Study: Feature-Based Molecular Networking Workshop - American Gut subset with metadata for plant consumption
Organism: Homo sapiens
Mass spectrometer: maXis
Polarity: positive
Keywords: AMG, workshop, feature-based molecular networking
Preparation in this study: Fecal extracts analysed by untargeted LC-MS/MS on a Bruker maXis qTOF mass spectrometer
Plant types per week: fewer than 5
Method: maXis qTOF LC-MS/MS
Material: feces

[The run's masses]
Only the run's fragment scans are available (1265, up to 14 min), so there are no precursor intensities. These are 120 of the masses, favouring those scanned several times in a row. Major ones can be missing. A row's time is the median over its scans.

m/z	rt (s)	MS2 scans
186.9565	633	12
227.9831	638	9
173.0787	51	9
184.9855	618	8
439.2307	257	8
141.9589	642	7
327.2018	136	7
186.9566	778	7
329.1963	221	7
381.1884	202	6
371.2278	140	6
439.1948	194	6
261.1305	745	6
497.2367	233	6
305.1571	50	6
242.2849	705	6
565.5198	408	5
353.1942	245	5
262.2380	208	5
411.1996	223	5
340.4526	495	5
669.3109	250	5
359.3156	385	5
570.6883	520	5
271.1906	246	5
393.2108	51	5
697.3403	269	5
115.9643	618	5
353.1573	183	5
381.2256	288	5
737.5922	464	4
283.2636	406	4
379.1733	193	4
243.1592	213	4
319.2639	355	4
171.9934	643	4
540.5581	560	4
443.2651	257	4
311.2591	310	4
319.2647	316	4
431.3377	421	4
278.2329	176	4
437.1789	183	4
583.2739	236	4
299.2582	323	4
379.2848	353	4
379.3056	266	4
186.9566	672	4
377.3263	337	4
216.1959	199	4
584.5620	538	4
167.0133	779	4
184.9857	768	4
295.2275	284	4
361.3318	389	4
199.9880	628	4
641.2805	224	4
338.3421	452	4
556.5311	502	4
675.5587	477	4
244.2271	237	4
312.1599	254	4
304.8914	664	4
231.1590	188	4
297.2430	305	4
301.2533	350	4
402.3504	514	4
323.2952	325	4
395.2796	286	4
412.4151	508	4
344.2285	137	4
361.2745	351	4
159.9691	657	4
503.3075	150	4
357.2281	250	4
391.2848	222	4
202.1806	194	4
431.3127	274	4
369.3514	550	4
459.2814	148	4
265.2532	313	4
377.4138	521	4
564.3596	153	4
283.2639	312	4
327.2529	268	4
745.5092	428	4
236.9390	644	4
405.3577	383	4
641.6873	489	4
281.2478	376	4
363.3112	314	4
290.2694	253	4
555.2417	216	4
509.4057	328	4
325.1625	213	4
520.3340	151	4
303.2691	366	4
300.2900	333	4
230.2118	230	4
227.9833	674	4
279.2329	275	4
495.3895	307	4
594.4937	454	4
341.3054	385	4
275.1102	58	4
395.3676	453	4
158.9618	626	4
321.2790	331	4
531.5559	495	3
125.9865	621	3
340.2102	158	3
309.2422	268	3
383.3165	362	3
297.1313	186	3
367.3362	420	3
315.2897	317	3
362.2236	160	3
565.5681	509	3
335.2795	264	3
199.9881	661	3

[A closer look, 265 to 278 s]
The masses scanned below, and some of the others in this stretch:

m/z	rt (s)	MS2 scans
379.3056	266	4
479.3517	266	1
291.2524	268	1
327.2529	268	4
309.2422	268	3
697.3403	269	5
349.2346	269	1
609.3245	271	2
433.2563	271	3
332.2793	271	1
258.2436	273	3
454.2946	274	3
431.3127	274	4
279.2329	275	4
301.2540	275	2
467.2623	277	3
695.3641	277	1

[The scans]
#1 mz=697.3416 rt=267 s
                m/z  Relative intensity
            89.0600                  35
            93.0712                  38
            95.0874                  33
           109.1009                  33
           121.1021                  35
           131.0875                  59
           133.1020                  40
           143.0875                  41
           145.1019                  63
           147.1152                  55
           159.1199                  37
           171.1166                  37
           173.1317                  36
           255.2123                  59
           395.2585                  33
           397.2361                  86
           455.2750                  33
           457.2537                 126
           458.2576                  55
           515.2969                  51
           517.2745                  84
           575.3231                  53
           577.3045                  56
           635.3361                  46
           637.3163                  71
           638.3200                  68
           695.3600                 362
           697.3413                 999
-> Fragments with one fitting formula: 145.1019 C11H13+, 133.1020 C10H13+, 121.1021 C9H13+, 93.0712 C7H9+, 89.0600 C4H9O2+. No confident formula. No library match.

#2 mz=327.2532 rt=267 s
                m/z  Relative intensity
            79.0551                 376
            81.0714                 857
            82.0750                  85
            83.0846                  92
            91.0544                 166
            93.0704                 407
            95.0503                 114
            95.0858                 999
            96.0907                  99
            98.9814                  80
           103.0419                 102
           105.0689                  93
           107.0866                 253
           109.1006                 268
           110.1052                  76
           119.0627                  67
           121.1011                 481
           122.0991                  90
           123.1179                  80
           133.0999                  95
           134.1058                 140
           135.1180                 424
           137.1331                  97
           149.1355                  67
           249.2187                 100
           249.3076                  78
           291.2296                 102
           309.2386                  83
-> Ion C19H35O4+, likely [M+H]+ of C19H34O4; structure open. Estimated probability 0.80.

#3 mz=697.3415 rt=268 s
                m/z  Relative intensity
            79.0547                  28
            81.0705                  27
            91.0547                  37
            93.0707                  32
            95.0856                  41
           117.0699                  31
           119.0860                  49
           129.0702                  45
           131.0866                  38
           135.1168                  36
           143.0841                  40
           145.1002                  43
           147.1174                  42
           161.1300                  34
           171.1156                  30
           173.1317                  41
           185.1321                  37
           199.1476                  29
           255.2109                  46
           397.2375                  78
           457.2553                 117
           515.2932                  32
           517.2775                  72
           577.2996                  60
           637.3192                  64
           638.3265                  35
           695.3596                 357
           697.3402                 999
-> Mass differences fit C2H4O2 to 637.3192, C6H12O6 to 517.2775. Fragments with one fitting formula: 147.1174 C11H15+, 131.0866 C10H11+, 129.0702 C10H9+, 119.0860 C9H11+, 95.0856 C7H11+. No confident formula. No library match.

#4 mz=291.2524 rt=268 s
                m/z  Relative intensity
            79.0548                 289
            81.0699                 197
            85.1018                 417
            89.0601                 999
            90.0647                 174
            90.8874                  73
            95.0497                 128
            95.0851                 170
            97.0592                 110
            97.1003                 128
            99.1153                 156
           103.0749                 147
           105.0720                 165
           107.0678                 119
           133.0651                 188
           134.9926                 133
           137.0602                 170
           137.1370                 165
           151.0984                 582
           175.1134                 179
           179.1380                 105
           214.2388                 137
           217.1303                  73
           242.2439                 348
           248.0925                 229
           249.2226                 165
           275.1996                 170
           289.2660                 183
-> Tentative composition C16H35O4+.

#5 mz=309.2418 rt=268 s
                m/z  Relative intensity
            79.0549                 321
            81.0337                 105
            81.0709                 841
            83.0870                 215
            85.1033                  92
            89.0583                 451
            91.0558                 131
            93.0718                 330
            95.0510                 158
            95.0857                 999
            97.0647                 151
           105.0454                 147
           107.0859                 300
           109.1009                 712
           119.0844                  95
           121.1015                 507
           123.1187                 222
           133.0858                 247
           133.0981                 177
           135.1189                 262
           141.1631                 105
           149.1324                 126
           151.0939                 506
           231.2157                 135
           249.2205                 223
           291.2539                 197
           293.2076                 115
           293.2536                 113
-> Appears at about the same time as scan 2, and together they fit one molecule, C19H34O4, as [M+H]+ there and [M+H-H2O]+ here. So this ion is probably C19H33O3+.

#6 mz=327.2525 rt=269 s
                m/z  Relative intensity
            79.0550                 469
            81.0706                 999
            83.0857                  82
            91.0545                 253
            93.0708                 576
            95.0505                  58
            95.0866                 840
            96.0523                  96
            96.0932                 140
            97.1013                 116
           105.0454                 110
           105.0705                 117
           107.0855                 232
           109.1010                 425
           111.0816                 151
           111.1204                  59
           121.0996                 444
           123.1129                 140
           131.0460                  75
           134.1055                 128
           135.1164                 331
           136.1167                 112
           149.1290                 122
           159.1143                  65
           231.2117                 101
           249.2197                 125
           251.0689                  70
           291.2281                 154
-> Ion C19H35O4+, likely [M+H]+ of C19H34O4; structure open. Estimated probability 0.80.

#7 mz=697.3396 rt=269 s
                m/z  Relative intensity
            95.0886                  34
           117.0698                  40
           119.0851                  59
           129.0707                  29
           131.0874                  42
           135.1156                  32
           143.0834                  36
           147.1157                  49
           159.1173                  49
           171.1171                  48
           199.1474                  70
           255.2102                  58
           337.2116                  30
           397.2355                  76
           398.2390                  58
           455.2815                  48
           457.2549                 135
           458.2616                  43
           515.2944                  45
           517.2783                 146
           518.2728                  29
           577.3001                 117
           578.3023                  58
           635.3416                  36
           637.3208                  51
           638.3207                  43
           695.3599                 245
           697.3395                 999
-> Mass differences fit C2H4O2 to 637.3208, C6H12O6 to 517.2783. Fragments with one fitting formula: 171.1171 C13H15+, 159.1173 C12H15+, 129.0707 C10H9+, 117.0698 C9H9+. No confident formula. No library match.

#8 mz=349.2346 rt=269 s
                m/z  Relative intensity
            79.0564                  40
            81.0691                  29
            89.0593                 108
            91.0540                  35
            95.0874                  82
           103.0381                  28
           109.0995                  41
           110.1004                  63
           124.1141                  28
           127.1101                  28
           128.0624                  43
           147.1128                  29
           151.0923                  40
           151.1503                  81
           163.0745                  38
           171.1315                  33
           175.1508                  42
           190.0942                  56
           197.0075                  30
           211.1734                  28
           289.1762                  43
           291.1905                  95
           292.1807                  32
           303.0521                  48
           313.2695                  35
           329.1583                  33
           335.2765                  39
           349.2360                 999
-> Comes out with scan 2, and the two masses fit one molecule, C19H34O4, as [M+H]+ there and [M+Na]+ here. The ion is then C19H34NaO4+.

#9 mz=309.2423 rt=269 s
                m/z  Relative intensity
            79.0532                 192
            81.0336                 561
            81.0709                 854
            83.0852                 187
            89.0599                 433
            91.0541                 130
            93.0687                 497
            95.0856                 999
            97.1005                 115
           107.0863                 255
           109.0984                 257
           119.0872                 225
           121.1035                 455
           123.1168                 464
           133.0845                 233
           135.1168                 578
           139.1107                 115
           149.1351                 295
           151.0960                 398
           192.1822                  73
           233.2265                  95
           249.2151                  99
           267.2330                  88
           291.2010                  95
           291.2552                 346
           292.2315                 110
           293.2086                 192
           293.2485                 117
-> Elutes with scan 2, and together they fit one molecule, C19H34O4, as [M+H]+ there and [M+H-H2O]+ here. The ion is then C19H33O3+.

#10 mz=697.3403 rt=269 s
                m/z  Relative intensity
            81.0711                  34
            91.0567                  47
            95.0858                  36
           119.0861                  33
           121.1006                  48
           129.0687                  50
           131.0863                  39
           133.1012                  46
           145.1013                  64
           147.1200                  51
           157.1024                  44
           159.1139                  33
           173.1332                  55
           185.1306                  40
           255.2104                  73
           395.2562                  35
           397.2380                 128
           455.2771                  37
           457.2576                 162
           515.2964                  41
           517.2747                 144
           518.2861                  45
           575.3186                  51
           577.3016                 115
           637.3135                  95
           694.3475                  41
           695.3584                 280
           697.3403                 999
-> Mass differences fit C6H12O6 to 517.2747. Fragments with one fitting formula: 173.1332 C13H17+, 157.1024 C12H13+, 145.1013 C11H13+, 133.1012 C10H13+, 131.0863 C10H11+. No confident formula. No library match.

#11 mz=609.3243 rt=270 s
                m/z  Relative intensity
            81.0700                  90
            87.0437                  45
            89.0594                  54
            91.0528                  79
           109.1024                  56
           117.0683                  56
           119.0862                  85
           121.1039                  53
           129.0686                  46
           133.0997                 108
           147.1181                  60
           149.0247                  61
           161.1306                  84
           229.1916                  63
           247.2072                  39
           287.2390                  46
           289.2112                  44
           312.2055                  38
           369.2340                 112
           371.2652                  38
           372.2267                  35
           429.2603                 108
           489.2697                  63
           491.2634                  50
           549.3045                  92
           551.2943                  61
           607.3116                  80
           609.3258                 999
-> Mass differences fit C2H4O2 to 549.3045, C6H12O6 to 429.2603. Fragments with one fitting formula: 147.1181 C11H15+, 119.0862 C9H11+, 109.1024 C8H13+, 89.0594 C4H9O2+, 81.0700 C6H9+. No confident formula. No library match.

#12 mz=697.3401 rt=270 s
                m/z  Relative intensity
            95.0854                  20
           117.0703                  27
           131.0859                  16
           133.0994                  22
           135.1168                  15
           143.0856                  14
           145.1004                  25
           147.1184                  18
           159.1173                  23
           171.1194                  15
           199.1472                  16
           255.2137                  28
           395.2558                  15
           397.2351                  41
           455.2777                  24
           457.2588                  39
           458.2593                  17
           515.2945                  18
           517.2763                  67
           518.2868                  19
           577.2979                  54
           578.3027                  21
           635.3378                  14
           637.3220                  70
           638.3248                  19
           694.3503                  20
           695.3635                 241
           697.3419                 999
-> Mass differences fit C2H4O2 to 637.3220, C6H12O6 to 517.2763. Fragments with one fitting formula: 159.1173 C12H15+, 147.1184 C11H15+, 131.0859 C10H11+, 117.0703 C9H9+, 95.0854 C7H11+. No confident formula. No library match.

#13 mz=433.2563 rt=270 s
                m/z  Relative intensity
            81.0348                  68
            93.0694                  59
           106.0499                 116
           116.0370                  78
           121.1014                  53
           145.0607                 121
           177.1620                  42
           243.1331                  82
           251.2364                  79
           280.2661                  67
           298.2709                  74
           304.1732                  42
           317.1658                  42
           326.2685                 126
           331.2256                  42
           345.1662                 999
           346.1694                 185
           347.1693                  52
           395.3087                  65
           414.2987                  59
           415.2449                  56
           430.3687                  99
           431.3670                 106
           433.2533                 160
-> Tentative composition C23H38NaO6+. Estimated probability 0.60.

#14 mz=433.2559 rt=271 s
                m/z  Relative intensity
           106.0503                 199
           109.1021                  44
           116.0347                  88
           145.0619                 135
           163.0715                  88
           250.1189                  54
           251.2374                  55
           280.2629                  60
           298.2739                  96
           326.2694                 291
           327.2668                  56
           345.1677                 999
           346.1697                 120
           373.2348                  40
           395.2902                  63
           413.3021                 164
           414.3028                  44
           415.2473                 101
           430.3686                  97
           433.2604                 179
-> Mass differences fit H2O to 415.2473. Tentative composition C23H38NaO6+. This spectrum alone may not be enough to confirm it. Estimated probability 0.59.

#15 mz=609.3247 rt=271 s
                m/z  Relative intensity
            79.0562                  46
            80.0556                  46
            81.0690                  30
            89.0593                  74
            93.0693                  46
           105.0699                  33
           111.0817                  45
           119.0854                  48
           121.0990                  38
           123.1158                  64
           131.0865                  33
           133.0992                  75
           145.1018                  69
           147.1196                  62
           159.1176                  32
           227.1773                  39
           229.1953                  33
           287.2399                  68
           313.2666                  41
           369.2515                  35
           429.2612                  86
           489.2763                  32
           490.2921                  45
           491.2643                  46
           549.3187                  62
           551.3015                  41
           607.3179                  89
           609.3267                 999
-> Mass differences fit C6H12O6 to 429.2612. Fragments with one fitting formula: 145.1018 C11H13+, 119.0854 C9H11+, 111.0817 C7H11O+, 105.0699 C8H9+, 89.0593 C4H9O2+. No confident formula. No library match.

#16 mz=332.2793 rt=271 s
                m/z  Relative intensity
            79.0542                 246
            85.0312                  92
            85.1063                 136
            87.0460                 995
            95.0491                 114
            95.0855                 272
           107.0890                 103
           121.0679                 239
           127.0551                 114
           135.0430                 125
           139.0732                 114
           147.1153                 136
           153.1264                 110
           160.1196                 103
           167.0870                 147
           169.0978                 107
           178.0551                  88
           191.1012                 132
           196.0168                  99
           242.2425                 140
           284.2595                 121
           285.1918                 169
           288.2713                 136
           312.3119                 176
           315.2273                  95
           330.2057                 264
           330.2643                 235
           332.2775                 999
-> Fragments with one fitting formula: 127.0551 C10H7+, 95.0855 C7H11+, 79.0542 C6H7+. No confident formula. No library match.

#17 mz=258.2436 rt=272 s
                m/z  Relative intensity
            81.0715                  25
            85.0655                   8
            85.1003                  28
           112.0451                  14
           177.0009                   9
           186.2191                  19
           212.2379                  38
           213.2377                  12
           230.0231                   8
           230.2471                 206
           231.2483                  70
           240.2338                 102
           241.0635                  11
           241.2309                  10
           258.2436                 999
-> Mass differences fit H2O to 240.2338, CH2O2 to 212.2379. Fragments with one fitting formula: 85.1003 C6H13+. No confident formula. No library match.

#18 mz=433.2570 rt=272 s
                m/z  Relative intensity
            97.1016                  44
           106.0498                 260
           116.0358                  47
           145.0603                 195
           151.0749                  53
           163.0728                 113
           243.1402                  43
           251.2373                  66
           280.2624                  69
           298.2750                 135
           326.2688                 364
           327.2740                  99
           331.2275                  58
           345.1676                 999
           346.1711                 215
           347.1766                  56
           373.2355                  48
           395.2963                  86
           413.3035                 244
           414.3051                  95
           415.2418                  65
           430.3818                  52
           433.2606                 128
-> Fragments with one fitting formula: 145.0603 C5H9N2O3+, 106.0498 C3H8NO3+. No confident formula. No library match.

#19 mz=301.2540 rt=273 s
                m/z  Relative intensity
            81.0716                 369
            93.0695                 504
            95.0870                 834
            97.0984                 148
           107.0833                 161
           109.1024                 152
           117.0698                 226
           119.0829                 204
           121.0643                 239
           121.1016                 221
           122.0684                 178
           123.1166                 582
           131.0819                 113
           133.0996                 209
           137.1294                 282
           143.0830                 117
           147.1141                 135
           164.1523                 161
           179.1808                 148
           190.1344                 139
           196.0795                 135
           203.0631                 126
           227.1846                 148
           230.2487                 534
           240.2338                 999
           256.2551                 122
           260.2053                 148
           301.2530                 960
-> Tentative composition C21H33O+. Much of the strong signal is not assigned to this ion.

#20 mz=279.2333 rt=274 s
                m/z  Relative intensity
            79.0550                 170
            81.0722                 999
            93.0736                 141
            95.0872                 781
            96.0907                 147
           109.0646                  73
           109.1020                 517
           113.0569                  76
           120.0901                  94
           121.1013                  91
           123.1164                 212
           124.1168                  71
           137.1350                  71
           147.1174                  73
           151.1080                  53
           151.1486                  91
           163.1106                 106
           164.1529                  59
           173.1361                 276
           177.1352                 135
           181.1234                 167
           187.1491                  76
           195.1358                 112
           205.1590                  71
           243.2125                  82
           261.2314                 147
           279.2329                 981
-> Ion formula C18H31O2+; adduct and structure open. This scan alone may not settle the call. Much of the strong signal is not assigned to this ion.

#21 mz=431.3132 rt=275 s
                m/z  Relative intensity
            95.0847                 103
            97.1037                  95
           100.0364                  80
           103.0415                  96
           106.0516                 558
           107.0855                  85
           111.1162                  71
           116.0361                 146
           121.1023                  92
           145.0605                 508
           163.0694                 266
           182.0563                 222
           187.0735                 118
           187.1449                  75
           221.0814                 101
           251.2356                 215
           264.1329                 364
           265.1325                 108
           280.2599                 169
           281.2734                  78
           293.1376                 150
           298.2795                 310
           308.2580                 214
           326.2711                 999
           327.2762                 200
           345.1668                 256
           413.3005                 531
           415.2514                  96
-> Fragments with one fitting formula: 145.0605 C5H9N2O3+, 121.1023 C9H13+, 111.1162 C8H15+, 107.0855 C8H11+. No confident formula. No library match.

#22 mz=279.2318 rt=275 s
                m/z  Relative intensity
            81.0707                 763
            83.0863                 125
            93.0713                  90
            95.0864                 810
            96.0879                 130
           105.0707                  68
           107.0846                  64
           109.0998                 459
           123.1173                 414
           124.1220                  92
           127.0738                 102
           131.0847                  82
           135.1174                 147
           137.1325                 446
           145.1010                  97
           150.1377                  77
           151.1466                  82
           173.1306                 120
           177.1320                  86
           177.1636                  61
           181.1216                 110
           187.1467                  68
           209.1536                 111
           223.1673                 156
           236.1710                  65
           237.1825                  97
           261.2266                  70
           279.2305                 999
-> Probably FA 18:3, C18H30O2, as [M+H]+. Estimated probability 0.80.

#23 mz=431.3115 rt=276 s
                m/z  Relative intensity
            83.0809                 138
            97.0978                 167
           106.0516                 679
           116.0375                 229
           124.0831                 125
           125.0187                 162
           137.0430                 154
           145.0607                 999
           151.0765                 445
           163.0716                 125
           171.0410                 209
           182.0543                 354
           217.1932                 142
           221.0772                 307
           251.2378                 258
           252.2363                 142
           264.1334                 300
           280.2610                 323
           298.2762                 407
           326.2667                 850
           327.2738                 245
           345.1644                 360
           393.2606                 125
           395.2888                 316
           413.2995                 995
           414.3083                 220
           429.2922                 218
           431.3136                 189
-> Mass differences fit H2O to 413.2995, 2 H2O to 395.2888. Ion C22H43N2O6+, likely [M+H]+ of C22H42N2O6; structure open. Estimated probability 0.92. Class: Carboxylic acids and derivatives. This scan alone may not settle the call.
Candidates for C22H42N2O6 [M+H]+, with the chance of each:
  N-3-hydroxy-13-methyl-hexadecanoyl glycyl-serine, CC(C)CCCCCCCCCCCC(O)CC(=O)NCC(=O)NC(CO)C(=O)O (42%)
  CCCCCCCCCCCCCCC(O)CC(=O)NCC(=O)NC(CO)C(=O)O (in silico) (3%)
  other (55%)

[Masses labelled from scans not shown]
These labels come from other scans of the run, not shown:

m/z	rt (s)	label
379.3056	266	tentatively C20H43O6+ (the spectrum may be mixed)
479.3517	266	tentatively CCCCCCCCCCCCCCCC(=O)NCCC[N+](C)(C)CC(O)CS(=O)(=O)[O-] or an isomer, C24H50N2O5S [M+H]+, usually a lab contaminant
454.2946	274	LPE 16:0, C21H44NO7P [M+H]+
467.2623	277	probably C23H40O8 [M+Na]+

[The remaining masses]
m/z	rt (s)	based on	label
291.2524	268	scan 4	tentatively C16H35O4+
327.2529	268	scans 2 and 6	probably C19H34O4 [M+H]+
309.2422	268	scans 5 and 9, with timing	probably [M+H-H2O]+ of the molecule that gives 327.2529 (C19H34O4)
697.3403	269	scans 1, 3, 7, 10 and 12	unknown
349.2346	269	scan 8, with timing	probably [M+Na]+ of the molecule that gives 327.2529 (C19H34O4)
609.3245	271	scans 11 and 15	unknown
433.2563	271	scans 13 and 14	tentatively C23H38NaO6+
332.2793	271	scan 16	unknown
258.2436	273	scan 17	unknown
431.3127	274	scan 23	probably C22H42N2O6 [M+H]+
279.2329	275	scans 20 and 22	likely FA 18:3, C18H30O2 [M+H]+
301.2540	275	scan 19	tentatively C21H33O+ (the spectrum may be mixed)
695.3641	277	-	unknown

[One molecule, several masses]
- At 268 s, 3 masses probably come from one molecule, C19H34O4: 327.2529 [M+H]+, 349.2346 [M+Na]+ and 309.2422 [M+H-H2O]+.